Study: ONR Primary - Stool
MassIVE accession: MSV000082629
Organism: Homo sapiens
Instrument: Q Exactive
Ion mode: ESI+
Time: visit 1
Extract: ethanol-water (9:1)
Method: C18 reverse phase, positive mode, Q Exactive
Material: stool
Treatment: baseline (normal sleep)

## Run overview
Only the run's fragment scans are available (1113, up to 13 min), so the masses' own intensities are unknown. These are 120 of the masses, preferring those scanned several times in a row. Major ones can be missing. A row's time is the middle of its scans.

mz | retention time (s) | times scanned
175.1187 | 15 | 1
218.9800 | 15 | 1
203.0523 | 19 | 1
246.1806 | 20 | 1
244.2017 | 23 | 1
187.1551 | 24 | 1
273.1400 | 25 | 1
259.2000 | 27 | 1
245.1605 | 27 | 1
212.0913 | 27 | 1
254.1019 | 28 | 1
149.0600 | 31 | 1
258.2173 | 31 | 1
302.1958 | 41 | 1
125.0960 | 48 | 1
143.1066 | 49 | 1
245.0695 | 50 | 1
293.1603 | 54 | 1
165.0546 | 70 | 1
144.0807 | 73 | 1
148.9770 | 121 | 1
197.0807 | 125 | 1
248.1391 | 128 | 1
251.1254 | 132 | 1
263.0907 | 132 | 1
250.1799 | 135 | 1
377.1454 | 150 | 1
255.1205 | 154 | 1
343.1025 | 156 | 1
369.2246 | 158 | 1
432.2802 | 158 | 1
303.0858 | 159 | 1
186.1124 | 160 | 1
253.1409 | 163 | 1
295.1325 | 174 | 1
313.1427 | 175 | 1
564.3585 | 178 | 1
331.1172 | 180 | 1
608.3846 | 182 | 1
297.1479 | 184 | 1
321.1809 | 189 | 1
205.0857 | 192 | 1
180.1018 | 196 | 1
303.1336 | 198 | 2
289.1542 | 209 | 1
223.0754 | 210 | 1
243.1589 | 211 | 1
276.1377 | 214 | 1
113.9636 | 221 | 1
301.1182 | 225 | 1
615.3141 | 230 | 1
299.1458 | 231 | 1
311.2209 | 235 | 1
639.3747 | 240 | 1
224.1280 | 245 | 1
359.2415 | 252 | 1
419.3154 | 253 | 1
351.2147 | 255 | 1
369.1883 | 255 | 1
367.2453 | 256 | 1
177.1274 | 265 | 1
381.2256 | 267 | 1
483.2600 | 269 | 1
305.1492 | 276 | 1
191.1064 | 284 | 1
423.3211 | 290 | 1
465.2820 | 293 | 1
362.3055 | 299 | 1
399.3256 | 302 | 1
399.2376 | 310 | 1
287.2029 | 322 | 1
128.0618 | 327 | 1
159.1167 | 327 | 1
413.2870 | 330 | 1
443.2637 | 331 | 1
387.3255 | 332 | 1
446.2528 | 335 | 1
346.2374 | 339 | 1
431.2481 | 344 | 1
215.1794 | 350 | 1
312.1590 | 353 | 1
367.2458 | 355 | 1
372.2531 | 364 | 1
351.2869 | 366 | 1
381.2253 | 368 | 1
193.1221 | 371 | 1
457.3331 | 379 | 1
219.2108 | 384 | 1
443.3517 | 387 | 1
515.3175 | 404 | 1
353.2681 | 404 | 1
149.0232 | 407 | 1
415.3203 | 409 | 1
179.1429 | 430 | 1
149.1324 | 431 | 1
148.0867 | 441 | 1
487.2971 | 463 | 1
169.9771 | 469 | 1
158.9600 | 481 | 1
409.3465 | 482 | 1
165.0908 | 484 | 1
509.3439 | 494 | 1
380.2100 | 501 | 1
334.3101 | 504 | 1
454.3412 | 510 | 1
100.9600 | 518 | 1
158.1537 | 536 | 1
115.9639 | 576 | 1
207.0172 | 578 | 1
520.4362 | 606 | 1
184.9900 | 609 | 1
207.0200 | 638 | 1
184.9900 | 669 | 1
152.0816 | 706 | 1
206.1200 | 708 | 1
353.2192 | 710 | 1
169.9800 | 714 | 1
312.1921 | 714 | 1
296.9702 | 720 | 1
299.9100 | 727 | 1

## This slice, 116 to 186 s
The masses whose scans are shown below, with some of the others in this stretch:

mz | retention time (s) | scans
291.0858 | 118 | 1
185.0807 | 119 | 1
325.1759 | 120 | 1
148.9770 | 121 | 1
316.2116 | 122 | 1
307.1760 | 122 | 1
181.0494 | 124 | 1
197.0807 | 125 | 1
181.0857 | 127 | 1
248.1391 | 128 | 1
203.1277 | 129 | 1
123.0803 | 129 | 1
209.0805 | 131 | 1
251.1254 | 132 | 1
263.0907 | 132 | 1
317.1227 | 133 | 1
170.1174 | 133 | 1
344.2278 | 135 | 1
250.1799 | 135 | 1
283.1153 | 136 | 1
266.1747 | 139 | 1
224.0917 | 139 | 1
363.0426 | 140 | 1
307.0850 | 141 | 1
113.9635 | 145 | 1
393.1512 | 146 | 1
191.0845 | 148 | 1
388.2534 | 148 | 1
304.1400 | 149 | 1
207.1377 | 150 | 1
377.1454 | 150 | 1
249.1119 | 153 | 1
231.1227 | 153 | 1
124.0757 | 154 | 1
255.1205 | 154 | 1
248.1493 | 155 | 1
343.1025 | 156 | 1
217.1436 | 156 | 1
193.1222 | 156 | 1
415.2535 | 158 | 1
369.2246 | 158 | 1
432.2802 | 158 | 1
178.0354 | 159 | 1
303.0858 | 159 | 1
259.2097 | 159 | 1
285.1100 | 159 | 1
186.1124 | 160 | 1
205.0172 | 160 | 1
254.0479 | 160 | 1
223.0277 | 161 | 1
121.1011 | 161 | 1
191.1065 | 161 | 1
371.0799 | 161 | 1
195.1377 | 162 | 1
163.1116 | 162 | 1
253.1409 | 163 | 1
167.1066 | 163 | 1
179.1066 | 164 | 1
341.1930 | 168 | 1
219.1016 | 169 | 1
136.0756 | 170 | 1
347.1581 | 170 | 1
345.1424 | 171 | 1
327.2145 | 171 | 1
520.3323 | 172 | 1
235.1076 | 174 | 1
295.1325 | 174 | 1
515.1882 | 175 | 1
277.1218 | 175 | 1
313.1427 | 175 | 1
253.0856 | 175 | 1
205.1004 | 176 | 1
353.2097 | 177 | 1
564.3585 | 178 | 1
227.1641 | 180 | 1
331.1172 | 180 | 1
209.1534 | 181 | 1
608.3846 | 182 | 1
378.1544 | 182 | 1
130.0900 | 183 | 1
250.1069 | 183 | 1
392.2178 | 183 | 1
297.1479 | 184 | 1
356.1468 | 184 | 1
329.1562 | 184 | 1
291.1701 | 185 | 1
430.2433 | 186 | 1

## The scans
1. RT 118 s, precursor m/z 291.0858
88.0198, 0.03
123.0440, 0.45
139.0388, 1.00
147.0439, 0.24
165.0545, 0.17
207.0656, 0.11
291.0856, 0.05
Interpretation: [M+H]+, C15H14O6, c1c(O)cc2c(c1O)CC(O)C(c1ccc(O)c(O)c1)O2, epicatechin [level 2] Ambiguous: 3`,4,4`,5,7-Pentahydroxyflavan (Oc1cc(O)c2c(c1)OC(c1ccc(O)c(O)c1)CC2O) fits too. Class: Phenylpropanoids and polyketides / Flavonoids.
Peak assignments: m/z 291.0856 C15H15O6+ (precursor) | m/z 207.0656 C11H11O4+ (C4H4O2 lost) | m/z 165.0545 C9H9O3+ | m/z 147.0439 C9H7O2+ | m/z 139.0388 C7H7O3+ | m/z 123.0440 C7H7O2+

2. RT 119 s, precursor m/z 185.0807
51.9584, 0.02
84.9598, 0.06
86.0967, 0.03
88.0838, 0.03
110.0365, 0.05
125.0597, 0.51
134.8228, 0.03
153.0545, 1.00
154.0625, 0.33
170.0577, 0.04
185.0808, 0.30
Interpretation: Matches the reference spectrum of 3,4,5-Trimethoxyphenol. Formula C9H12O4, ion [M+H]+, structure COc1cc(O)cc(OC)c1OC. (Benzenoids / Phenols).
Peak assignments: m/z 185.0808 C9H13O4+ (precursor) | m/z 154.0625 C8H10O3+• | m/z 153.0545 C8H9O3+ (CH4O lost) | m/z 125.0597 C7H9O2+ (C2H4O2 lost)

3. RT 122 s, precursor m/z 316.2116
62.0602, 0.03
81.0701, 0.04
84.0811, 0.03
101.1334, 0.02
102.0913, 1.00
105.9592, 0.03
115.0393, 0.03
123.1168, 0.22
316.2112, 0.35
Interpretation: C16H30NO5+; most likely C16H29NO5 as [M+H]+. No structure assigned. Class: Fatty Acyls.
Possible structures for C16H29NO5 [M+H]+ (probability): COC(=O)CCC(=O)OCCN1C(C)(C)CC(O)CC1(C)C, p=0.11 | CC1(C)CC(OC(=O)CCCC(=O)O)CC(C)(C)N1CCO (in silico), p=0.03 | COC(=O)CCC(=O)OC1CC(C)(C)N(CCO)C(C)(C)C1 (in silico), p=0.03 | not listed, p=0.83
Peak assignments: m/z 316.2112 C16H30NO5+ (precursor) | m/z 123.1168 C9H15+ | m/z 102.0913 C5H12NO+ | m/z 81.0701 C6H9+

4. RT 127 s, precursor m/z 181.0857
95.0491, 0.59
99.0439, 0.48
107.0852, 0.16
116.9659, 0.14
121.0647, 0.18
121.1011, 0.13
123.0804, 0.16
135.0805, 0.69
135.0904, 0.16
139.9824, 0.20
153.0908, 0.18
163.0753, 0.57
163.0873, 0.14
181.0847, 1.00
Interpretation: Composition C10H13O3+; not identified further.
Peak assignments: m/z 181.0847 C10H13O3+ (precursor) | m/z 163.0753 C10H11O2+ (H2O lost) | m/z 153.0908 C9H13O2+ (CO lost) | m/z 135.0805 C9H11O+ (CH2O2 lost) | m/z 123.0804 C8H11O+ (C2H2O2 lost) | m/z 121.0647 C8H9O+ (C2H4O2 lost) | m/z 107.0852 C8H11+ (C2H2O3 lost) | m/z 99.0439 C5H7O2+ (C5H6O lost) | m/z 95.0491 C6H7O+ (C4H6O2 lost)

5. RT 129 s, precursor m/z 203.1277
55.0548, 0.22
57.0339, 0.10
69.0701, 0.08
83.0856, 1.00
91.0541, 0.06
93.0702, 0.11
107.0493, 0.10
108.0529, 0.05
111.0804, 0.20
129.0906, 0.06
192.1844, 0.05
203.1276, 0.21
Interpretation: Composition C10H19O4+; not identified further.
Possible structures (probability): O=C(CCCCCCO)OCC(O)CO as [M+H-H2O]+ (in silico), p=0.11 | 2,3-dihydroxypropyl hept-4-enoate, CCC=CCCC(=O)OCC(O)CO as [M+H]+, p=0.04 | not listed, p=0.85
Peak assignments: m/z 203.1276 C10H19O4+ (precursor) | m/z 129.0906 C7H13O2+ (C3H6O2 lost) | m/z 111.0804 C7H11O+ (C3H8O3 lost) | m/z 107.0493 C7H7O+ | m/z 93.0702 C7H9+ | m/z 91.0541 C7H7+ | m/z 83.0856 C6H11+ | m/z 69.0701 C5H9+ | m/z 57.0339 C3H5O+ | m/z 55.0548 C4H7+

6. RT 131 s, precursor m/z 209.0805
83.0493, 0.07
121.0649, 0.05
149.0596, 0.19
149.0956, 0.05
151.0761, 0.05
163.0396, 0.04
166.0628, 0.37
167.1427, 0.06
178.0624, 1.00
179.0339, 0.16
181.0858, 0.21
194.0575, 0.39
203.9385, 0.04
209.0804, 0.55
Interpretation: Composition C11H13O4+; not identified further.
Peak assignments: m/z 209.0804 C11H13O4+ (precursor) | m/z 194.0575 C10H10O4+• | m/z 181.0858 C10H13O3+ (CO lost) | m/z 179.0339 C9H7O4+ (C2H6 lost) | m/z 178.0624 C10H10O3+• | m/z 166.0628 C9H10O3+• | m/z 151.0761 C9H11O2+ (C2H2O2 lost) | m/z 149.0596 C9H9O2+ (C2H4O2 lost) | m/z 121.0649 C8H9O+ (C3H4O3 lost) | m/z 83.0493 C5H7O+

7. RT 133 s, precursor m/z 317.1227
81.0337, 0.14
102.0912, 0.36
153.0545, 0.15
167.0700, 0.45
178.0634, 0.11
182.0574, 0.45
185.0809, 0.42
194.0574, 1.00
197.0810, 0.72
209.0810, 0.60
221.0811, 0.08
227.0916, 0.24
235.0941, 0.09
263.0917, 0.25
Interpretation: C14H21O8+; most likely C14H20O8 as [M+H]+. No structure assigned.
Peak assignments: m/z 263.0917 C14H15O5+ (3 H2O lost) | m/z 227.0916 C11H15O5+ (C3H6O3 lost) | m/z 221.0811 C12H13O4+ | m/z 209.0810 C11H13O4+ | m/z 197.0810 C10H13O4+ | m/z 194.0574 C10H10O4+• | m/z 185.0809 C9H13O4+ | m/z 182.0574 C9H10O4+• | m/z 178.0634 C10H10O3+• | m/z 167.0700 C9H11O3+ | m/z 153.0545 C8H9O3+ | m/z 81.0337 C5H5O+

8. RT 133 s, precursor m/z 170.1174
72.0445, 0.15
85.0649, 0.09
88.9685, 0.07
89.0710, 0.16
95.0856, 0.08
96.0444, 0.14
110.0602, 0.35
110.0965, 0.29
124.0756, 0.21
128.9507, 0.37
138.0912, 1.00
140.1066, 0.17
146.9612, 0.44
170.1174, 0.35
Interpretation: C9H16NO2+; most likely C9H15NO2 as [M+H]+. No structure assigned.
Peak assignments: m/z 170.1174 C9H16NO2+ (precursor) | m/z 140.1066 C8H14NO+ (CH2O lost) | m/z 138.0912 C8H12NO+ (CH4O lost) | m/z 124.0756 C7H10NO+ (C2H6O lost) | m/z 110.0965 C7H12N+ (C2H4O2 lost) | m/z 110.0602 C6H8NO+ (C3H8O lost) | m/z 96.0444 C5H6NO+ (C4H10O lost) | m/z 95.0856 C7H11+ (C2H5NO2 lost) | m/z 85.0649 C5H9O+ (C4H7NO lost) | m/z 72.0445 C3H6NO+ (C6H10O lost)

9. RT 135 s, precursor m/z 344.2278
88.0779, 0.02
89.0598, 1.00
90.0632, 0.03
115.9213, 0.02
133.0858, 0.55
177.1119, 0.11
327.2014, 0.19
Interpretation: heptaethylene glycol, OCCOCCOCCOCCOCCOCCOCCO; C14H30O8, [M+NH4]+. No standard was run. Class: Organooxygen compounds.
Possible structures for C14H30O8 [M+NH4]+ (probability): heptaethylene glycol, OCCOCCOCCOCCOCCOCCOCCO, p=0.96 | not listed, p=0.04
Peak assignments: m/z 327.2014 C14H31O8+ (NH3 lost) | m/z 177.1119 C8H17O4+ from *CCOCCOCCOCCO | m/z 133.0858 C6H13O3+ from *CCOCCOCCO | m/z 89.0598 C4H9O2+ from *CCOCCO

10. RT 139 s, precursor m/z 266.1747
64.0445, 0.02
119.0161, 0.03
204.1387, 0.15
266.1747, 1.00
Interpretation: C15H24NO3+; most likely C15H23NO3 as [M+H]+. No structure assigned.
Peak assignments: m/z 266.1747 C15H24NO3+ (precursor) | m/z 204.1387 C13H18NO+ (C2H6O2 lost)

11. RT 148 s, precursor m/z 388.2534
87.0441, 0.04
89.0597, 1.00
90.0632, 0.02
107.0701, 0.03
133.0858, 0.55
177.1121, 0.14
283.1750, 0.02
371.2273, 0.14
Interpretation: Octaethylene glycol, OCCOCCOCCOCCOCCOCCOCCOCCO; C16H34O9, [M+NH4]+. No standard was run. Class: Organooxygen compounds.
Possible structures for C16H34O9 [M+NH4]+ (probability): Octaethylene glycol, OCCOCCOCCOCCOCCOCCOCCOCCO, p=0.90 | not listed, p=0.10
Peak assignments: m/z 371.2273 C16H35O9+ (NH3 lost) | m/z 177.1121 C8H17O4+ from *CCOCCOCCOCCO | m/z 133.0858 C6H13O3+ from *CCOCCOCCO | m/z 89.0597 C4H9O2+ from *CCOCCO

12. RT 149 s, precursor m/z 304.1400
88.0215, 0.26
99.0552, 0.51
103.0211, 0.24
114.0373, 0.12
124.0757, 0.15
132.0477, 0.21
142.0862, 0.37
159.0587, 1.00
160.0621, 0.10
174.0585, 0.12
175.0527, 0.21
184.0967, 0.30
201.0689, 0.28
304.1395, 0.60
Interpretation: Small ions: 142.0862 C7H12NO2+, 124.0757 C7H10NO+, 99.0552 C4H7N2O+.

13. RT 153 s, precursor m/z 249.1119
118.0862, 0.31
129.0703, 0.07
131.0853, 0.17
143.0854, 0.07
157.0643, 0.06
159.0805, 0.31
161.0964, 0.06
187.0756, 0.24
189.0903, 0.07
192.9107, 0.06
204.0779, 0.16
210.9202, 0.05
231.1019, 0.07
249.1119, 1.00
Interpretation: Composition C14H17O4+; not identified further.
Peak assignments: m/z 249.1119 C14H17O4+ (precursor) | m/z 231.1019 C14H15O3+ (H2O lost) | m/z 204.0779 C12H12O3+• | m/z 189.0903 C12H13O2+ (C2H4O2 lost) | m/z 187.0756 C12H11O2+ (C2H6O2 lost) | m/z 161.0964 C11H13O+ (C3H4O3 lost) | m/z 159.0805 C11H11O+ (C3H6O3 lost) | m/z 157.0643 C11H9O+ (C3H8O3 lost) | m/z 143.0854 C11H11+ | m/z 131.0853 C10H11+ | m/z 129.0703 C10H9+

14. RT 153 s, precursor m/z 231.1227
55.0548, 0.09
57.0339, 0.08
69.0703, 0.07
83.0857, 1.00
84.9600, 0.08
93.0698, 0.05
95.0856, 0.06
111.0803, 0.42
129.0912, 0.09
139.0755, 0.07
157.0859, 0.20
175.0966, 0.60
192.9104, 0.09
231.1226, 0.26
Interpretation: Composition C11H19O5+; not identified further.
Possible structures for C11H18O5 [M+H]+ (probability): 8-(oxiran-2-ylmethoxy)-8-oxooctanoic acid, O=C(O)CCCCCCC(=O)OCC1CO1, p=0.24 | O=C1CCCCCCC(=O)OC(CO)CO1 (in silico), p=0.03 | not listed, p=0.73
Peak assignments: m/z 231.1226 C11H19O5+ (precursor) | m/z 175.0966 C8H15O4+ (C3H4O lost) | m/z 157.0859 C8H13O3+ (C3H6O2 lost) | m/z 139.0755 C8H11O2+ (C3H8O3 lost) | m/z 129.0912 C7H13O2+ | m/z 111.0803 C7H11O+ | m/z 95.0856 C7H11+ | m/z 93.0698 C7H9+ | m/z 83.0857 C6H11+ | m/z 69.0703 C5H9+ | m/z 57.0339 C3H5O+ | m/z 55.0548 C4H7+

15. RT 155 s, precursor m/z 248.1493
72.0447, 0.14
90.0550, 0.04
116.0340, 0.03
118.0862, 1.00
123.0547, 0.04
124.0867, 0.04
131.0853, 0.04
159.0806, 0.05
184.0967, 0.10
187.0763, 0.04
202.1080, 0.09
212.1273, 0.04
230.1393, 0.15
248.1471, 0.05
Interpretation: [M+H]+ of C11H21NO5, probably CCOC(=O)CCNC(=O)C(O)C(C)(C)CO. Class: Carboxylic acids and derivatives.
Possible structures for C11H21NO5 [M+H]+ (probability): CCOC(=O)CCNC(=O)C(O)C(C)(C)CO, p=0.72 | not listed, p=0.28
Peak assignments: m/z 248.1471 C11H22NO5+ (precursor) | m/z 230.1393 C11H20NO4+ (H2O lost) | m/z 202.1080 C9H16NO4+ (C2H6O lost) | m/z 184.0967 C9H14NO3+ | m/z 159.0806 C11H11O+ | m/z 131.0853 C10H11+ | m/z 118.0862 C5H12NO2+ from *NCCC(=O)OCC | m/z 72.0447 C3H6NO+

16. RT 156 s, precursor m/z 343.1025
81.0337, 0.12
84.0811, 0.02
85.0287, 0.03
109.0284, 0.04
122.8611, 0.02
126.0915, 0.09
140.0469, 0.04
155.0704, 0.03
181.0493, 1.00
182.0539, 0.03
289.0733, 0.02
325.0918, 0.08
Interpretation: [M+H-H2O]+ of C15H20O10; a weak lead is COc1cc(C(=O)OCC2OC(O)C(O)C(O)C2O)cc(OC)c1O or something close to it. Class: Tannins.
Peak assignments: m/z 325.0918 C15H17O8+ (H2O lost) | m/z 181.0493 C9H9O4+ | m/z 109.0284 C6H5O2+ | m/z 81.0337 C5H5O+

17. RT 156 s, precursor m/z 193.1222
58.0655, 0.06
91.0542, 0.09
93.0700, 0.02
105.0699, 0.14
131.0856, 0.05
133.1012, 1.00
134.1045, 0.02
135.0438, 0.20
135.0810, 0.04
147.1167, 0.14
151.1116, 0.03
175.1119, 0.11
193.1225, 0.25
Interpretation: Composition C12H17O2+; not identified further.
Possible structures for C12H16O2 [M+H]+ (probability): CC(=O)OC1CC2CC1C1CC=CC21, p=0.13 | C=C(C)C1C=CC2(C)OC(=O)CC2C1, p=0.06 | not listed, p=0.81
Peak assignments: m/z 193.1225 C12H17O2+ (precursor) | m/z 175.1119 C12H15O+ (H2O lost) | m/z 147.1167 C11H15+ (CH2O2 lost) | m/z 135.0438 C8H7O2+ (C4H10 lost) | m/z 133.1012 C10H13+ (C2H4O2 lost) | m/z 131.0856 C10H11+ (C2H6O2 lost) | m/z 105.0699 C8H9+ (C4H8O2 lost) | m/z 91.0542 C7H7+

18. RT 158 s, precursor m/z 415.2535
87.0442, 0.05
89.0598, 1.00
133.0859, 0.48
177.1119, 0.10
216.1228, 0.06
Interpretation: Nonaethylene glycol, OCCOCCOCCOCCOCCOCCOCCOCCOCCO; C18H38O10, [M+H]+. No standard was run. Class: Organooxygen compounds.
Possible structures for C18H38O10 [M+H]+ (probability): Nonaethylene glycol, OCCOCCOCCOCCOCCOCCOCCOCCOCCO, p=0.92 | not listed, p=0.08
Peak assignments: m/z 177.1119 C8H17O4+ from *CCOCCOCCOCCO | m/z 133.0859 C6H13O3+ from *CCOCCOCCO | m/z 89.0598 C4H9O2+ from *CCOCCO | m/z 87.0442 C4H7O2+

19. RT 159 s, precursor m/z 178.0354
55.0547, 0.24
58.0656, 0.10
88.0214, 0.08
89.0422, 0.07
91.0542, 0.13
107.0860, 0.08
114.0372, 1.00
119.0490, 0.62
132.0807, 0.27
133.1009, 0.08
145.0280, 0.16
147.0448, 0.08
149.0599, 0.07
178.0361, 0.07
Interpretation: [M+H]+ of C6H11NOS2, probably sulforaphane, C[S+]([O-])CCCCN=C=S. Class: Sulfoxides.
Possible structures for C6H11NOS2 [M+H]+ (probability): sulforaphane, C[S+]([O-])CCCCN=C=S, p=0.81 | C[S+]([O-])CC1CCC(=S)N1, p=0.04 | not listed, p=0.15
Peak assignments: m/z 178.0361 C6H12NOS2+ (precursor) | m/z 114.0372 C5H8NS+ from *CCCCN=C=S | m/z 89.0422 C4H9S+ (C2H3NOS lost) | m/z 88.0214 C3H6NS+ (C3H6OS lost) | m/z 58.0656 C3H8N+ | m/z 55.0547 C4H7+

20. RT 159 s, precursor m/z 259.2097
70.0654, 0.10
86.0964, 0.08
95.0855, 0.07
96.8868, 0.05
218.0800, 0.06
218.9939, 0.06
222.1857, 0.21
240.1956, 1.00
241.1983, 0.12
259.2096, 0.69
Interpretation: C14H28NO3+; most likely C14H27NO3 as [M+H]+. No structure assigned. The selected precursor is its M+1 isotope peak.

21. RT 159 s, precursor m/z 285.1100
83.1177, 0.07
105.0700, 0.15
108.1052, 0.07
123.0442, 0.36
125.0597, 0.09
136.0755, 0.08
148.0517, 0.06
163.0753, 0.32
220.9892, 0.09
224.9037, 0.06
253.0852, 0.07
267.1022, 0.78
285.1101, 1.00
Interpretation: Ion formula probably C15H18NaO4+. Another ion of the same compound would help confirm this.

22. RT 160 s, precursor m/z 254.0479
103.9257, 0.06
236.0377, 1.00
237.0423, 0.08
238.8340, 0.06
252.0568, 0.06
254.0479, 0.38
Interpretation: Ion formula probably C11H12NO4S+.
Peak assignments: m/z 254.0479 C11H12NO4S+ (precursor) | m/z 236.0377 C11H10NO3S+ (H2O lost)

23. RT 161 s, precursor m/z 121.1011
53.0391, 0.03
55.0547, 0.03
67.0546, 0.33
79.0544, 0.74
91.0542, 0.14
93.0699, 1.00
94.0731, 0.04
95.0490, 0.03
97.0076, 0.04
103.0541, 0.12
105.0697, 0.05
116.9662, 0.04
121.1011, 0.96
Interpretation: Composition C9H13+; not identified further.
Peak assignments: m/z 121.1011 C9H13+ (precursor) | m/z 105.0697 C8H9+ (CH4 lost) | m/z 93.0699 C7H9+ (C2H4 lost) | m/z 91.0542 C7H7+ (C2H6 lost) | m/z 79.0544 C6H7+ (C3H6 lost) | m/z 67.0546 C5H7+ (C4H6 lost)

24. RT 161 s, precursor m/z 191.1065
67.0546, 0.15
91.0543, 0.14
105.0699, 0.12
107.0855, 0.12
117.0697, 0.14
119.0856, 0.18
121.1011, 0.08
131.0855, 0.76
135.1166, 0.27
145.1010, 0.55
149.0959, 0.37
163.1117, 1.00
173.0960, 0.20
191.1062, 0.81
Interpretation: Composition C12H15O2+; not identified further.
Peak assignments: m/z 191.1062 C12H15O2+ (precursor) | m/z 173.0960 C12H13O+ (H2O lost) | m/z 163.1117 C11H15O+ (CO lost) | m/z 149.0959 C10H13O+ (C2H2O lost) | m/z 145.1010 C11H13+ (CH2O2 lost) | m/z 135.1166 C10H15+ (C2O2 lost) | m/z 131.0855 C10H11+ (C2H4O2 lost) | m/z 121.1011 C9H13+ (C3H2O2 lost) | m/z 119.0856 C9H11+ (C3H4O2 lost) | m/z 117.0697 C9H9+ (C3H6O2 lost) | m/z 107.0855 C8H11+ (C4H4O2 lost) | m/z 105.0699 C8H9+ (C4H6O2 lost) | m/z 91.0543 C7H7+ | m/z 67.0546 C5H7+

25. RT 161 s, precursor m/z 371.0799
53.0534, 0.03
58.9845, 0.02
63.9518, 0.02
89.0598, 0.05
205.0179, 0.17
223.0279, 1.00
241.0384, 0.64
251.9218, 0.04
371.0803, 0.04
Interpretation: Likely metal adduct ion.

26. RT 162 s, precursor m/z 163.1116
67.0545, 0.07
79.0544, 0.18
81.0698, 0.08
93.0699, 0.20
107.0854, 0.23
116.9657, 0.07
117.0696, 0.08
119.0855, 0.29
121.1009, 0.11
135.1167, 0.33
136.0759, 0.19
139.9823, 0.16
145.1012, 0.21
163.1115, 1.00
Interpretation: Composition C11H15O+; not identified further.
Peak assignments: m/z 163.1115 C11H15O+ (precursor) | m/z 145.1012 C11H13+ (H2O lost) | m/z 135.1167 C10H15+ (CO lost) | m/z 121.1009 C9H13+ (C2H2O lost) | m/z 119.0855 C9H11+ (C2H4O lost) | m/z 117.0696 C9H9+ (C2H6O lost) | m/z 107.0854 C8H11+ (C3H4O lost) | m/z 93.0699 C7H9+ (C4H6O lost) | m/z 81.0698 C6H9+ (C5H6O lost) | m/z 79.0544 C6H7+ (C5H8O lost) | m/z 67.0545 C5H7+ (C6H8O lost)

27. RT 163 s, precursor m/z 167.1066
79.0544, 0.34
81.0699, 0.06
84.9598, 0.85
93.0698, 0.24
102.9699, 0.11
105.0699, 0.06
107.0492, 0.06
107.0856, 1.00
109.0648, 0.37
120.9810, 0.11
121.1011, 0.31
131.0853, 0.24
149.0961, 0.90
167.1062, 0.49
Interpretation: Composition C10H15O2+; not identified further.
Peak assignments: m/z 167.1062 C10H15O2+ (precursor) | m/z 149.0961 C10H13O+ (H2O lost) | m/z 131.0853 C10H11+ (2 H2O lost) | m/z 121.1011 C9H13+ (CH2O2 lost) | m/z 109.0648 C7H9O+ (C3H6O lost) | m/z 107.0856 C8H11+ (C2H4O2 lost) | m/z 107.0492 C7H7O+ (C3H8O lost) | m/z 105.0699 C8H9+ (C2H6O2 lost) | m/z 93.0698 C7H9+ (C3H6O2 lost) | m/z 81.0699 C6H9+ (C4H6O2 lost) | m/z 79.0544 C6H7+ (C4H8O2 lost)

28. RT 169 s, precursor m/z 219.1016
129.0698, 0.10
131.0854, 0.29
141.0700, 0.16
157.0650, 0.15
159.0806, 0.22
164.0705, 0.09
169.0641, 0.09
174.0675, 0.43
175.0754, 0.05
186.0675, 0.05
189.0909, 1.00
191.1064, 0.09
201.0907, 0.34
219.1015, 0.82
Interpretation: Composition C13H15O3+; not identified further.
Peak assignments: m/z 219.1015 C13H15O3+ (precursor) | m/z 201.0907 C13H13O2+ (H2O lost) | m/z 191.1064 C12H15O2+ (CO lost) | m/z 189.0909 C12H13O2+ (CH2O lost) | m/z 175.0754 C11H11O2+ (C2H4O lost) | m/z 174.0675 C11H10O2+• | m/z 169.0641 C12H9O+ | m/z 159.0806 C11H11O+ (C2H4O2 lost) | m/z 157.0650 C11H9O+ (C2H6O2 lost) | m/z 141.0700 C11H9+ (C2H6O3 lost) | m/z 131.0854 C10H11+ (C3H4O3 lost) | m/z 129.0698 C10H9+ (C3H6O3 lost)

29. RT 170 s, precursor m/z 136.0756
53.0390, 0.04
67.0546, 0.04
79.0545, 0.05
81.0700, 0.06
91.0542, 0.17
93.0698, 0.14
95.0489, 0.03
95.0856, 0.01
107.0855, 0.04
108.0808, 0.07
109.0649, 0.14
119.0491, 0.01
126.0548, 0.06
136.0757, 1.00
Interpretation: Composition C8H10NO+; not identified further.
Peak assignments: m/z 136.0757 C8H10NO+ (precursor) | m/z 119.0491 C8H7O+ (NH3 lost) | m/z 109.0649 C7H9O+ (HCN lost) | m/z 108.0808 C7H10N+ (CO lost) | m/z 95.0489 C6H7O+ (C2H3N lost) | m/z 93.0698 C7H9+ (HNCO lost) | m/z 91.0542 C7H7+ (CH3NO lost) | m/z 81.0700 C6H9+ (C2HNO lost) | m/z 79.0545 C6H7+ (C2H3NO lost) | m/z 67.0546 C5H7+ (C3H3NO lost) | m/z 53.0390 C4H5+ (C4H5NO lost)

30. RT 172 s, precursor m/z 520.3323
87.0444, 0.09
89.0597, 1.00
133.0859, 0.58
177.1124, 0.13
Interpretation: [M+NH4]+, C22H46O12, OCCOCCOCCOCCOCCOCCOCCOCCOCCOCCOCCO, undecaethylene glycol [level 2]. (Organooxygen compounds).
Peak assignments: m/z 177.1124 C8H17O4+ from *CCOCCOCCOCCO | m/z 133.0859 C6H13O3+ from *CCOCCOCCO | m/z 89.0597 C4H9O2+ from *CCOCCO | m/z 87.0444 C4H7O2+

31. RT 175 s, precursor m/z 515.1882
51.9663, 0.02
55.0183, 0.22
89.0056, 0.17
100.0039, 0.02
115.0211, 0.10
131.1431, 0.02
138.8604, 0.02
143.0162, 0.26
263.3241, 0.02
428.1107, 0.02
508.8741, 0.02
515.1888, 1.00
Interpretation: Small ions: 131.1431 C8H19O+, 55.0183 C3H3O+. Candidate ion formulas, none certain: C31H31O5S+, score 0.10.

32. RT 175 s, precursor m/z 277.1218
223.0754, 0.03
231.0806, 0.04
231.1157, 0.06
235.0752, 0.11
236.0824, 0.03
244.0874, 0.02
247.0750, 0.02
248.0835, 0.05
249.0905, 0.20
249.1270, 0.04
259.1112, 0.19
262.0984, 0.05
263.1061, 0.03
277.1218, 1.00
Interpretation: Composition C19H17O2+; not identified further.
Peak assignments: m/z 277.1218 C19H17O2+ (precursor) | m/z 263.1061 C18H15O2+ (CH2 lost) | m/z 262.0984 C18H14O2+• | m/z 259.1112 C19H15O+ (H2O lost) | m/z 249.1270 C18H17O+ (CO lost) | m/z 249.0905 C17H13O2+ (C2H4 lost) | m/z 248.0835 C17H12O2+• | m/z 247.0750 C17H11O2+ (C2H6 lost) | m/z 236.0824 C16H12O2+• | m/z 235.0752 C16H11O2+ (C3H6 lost) | m/z 231.0806 C17H11O+ (C2H6O lost) | m/z 223.0754 C15H11O2+ (C4H6 lost)

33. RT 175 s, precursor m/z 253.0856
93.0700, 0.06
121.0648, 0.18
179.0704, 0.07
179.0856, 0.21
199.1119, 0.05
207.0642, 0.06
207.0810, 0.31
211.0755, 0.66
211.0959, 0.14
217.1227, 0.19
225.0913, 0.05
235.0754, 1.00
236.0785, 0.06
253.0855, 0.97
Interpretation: Composition C16H13O3+; not identified further.
Peak assignments: m/z 253.0855 C16H13O3+ (precursor) | m/z 235.0754 C16H11O2+ (H2O lost) | m/z 225.0913 C15H13O2+ (CO lost) | m/z 211.0755 C14H11O2+ (C2H2O lost) | m/z 207.0810 C15H11O+ (CH2O2 lost) | m/z 179.0856 C14H11+ (C2H2O3 lost) | m/z 121.0648 C8H9O+

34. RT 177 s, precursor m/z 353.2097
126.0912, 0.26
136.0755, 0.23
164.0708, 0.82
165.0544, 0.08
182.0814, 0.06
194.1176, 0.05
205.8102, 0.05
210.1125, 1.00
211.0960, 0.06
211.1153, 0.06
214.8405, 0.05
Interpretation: Small ions: 136.0755 C8H10NO+, 126.0912 C7H12NO+. Commonly read as 136.0755 (tyrosine immonium), though other structures fit.

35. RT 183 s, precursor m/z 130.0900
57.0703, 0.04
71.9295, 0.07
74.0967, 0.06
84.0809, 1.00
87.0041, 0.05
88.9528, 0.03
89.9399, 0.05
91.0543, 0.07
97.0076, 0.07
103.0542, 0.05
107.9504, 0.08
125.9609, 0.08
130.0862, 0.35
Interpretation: No annotation.

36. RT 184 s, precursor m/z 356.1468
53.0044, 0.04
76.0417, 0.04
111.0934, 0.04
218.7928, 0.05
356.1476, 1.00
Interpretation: Ion formula probably C18H23NNaO5+. Another ion of the same compound would help confirm this.

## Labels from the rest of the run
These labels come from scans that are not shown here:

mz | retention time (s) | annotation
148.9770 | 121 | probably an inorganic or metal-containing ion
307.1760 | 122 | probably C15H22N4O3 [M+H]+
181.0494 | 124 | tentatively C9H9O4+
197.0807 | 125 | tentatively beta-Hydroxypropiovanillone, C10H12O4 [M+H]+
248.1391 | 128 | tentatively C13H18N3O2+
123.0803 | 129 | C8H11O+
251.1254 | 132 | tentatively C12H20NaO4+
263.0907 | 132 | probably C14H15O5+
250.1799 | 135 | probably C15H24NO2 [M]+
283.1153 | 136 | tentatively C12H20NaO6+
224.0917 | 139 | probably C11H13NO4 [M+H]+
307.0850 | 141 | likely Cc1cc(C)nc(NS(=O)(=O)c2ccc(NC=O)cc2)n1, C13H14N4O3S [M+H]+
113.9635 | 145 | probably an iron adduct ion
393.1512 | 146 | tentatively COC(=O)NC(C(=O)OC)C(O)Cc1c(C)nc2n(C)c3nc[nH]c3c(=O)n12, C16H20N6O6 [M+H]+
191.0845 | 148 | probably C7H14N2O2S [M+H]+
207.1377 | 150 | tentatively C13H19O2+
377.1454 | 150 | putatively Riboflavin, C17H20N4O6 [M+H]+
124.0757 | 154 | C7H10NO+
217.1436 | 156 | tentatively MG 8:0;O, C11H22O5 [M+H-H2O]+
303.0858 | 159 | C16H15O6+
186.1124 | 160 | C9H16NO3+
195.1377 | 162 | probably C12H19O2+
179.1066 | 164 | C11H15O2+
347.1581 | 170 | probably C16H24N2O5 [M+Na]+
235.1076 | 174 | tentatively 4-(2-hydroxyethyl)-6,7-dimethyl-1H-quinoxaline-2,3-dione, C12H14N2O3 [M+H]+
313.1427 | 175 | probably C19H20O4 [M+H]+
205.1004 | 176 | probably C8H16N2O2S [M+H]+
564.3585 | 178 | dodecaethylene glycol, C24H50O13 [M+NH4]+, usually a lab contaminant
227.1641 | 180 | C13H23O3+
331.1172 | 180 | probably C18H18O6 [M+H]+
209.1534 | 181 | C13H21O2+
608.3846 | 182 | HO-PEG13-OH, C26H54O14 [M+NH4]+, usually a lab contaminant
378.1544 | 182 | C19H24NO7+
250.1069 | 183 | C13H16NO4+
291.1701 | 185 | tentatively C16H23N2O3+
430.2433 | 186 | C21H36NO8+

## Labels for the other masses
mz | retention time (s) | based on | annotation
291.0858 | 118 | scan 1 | putatively epicatechin or an isomer, C15H14O6 [M+H]+
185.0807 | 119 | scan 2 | putatively 3,4,5-Trimethoxyphenol, C9H12O4 [M+H]+
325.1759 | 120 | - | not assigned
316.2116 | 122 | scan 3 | probably C16H29NO5 [M+H]+
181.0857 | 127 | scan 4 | C10H13O3+
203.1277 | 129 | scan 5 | C10H19O4+
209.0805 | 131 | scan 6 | C11H13O4+
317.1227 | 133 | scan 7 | probably C14H20O8 [M+H]+
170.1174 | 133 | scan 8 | probably C9H15NO2 [M+H]+
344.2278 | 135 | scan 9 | heptaethylene glycol, C14H30O8 [M+NH4]+, usually a lab contaminant
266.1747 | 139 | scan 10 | probably C15H23NO3 [M+H]+
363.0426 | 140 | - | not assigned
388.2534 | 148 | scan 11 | Octaethylene glycol, C16H34O9 [M+NH4]+, usually a lab contaminant
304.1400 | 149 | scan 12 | not assigned
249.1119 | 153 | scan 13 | C14H17O4+
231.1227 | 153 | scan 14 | C11H19O5+
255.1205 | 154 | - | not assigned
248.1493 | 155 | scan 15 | likely CCOC(=O)CCNC(=O)C(O)C(C)(C)CO, C11H21NO5 [M+H]+
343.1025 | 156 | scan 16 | tentatively COc1cc(C(=O)OCC2OC(O)C(O)C(O)C2O)cc(OC)c1O or an isomer, C15H20O10 [M+H-H2O]+
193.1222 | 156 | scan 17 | C12H17O2+
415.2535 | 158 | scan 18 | Nonaethylene glycol, C18H38O10 [M+H]+, usually a lab contaminant
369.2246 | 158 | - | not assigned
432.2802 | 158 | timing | probably [M+NH4]+ of the molecule that gives 415.2535 (Nonaethylene glycol), usually a lab contaminant
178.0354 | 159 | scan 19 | likely sulforaphane, C6H11NOS2 [M+H]+
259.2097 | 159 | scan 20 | perhaps an isotope peak of C14H28NO3+
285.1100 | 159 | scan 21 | tentatively C15H18NaO4+
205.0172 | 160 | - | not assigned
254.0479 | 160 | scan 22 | tentatively C11H12NO4S+
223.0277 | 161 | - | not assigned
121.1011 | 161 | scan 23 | C9H13+
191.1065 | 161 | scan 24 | C12H15O2+
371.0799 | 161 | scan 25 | probably a metal adduct ion
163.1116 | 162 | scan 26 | C11H15O+
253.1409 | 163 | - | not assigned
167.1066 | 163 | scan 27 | C10H15O2+
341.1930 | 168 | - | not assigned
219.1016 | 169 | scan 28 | C13H15O3+
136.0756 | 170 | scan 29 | C8H10NO+
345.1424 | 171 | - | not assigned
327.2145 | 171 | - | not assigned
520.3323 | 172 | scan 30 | putatively undecaethylene glycol, C22H46O12 [M+NH4]+, usually a lab contaminant
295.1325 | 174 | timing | probably [M+H-H2O]+ of the molecule that gives 313.1427 (C19H20O4)
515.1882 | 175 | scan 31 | not assigned
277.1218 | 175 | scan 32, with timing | probably [M+H-2H2O]+ of the molecule that gives 313.1427 (C19H20O4)
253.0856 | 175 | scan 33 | C16H13O3+
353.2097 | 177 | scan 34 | not assigned
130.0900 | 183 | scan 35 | not assigned
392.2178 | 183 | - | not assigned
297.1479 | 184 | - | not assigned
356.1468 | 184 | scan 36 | tentatively C18H23NNaO5+
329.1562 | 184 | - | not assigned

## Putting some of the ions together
- At 158 s, 2 masses probably come from one molecule, Nonaethylene glycol (C18H38O10), usually a lab contaminant: 415.2535 [M+H]+ and 432.2802 [M+NH4]+.
- At 175 s, 3 masses probably come from one molecule, C19H20O4: 313.1427 [M+H]+, 295.1325 [M+H-H2O]+ and 277.1218 [M+H-2H2O]+.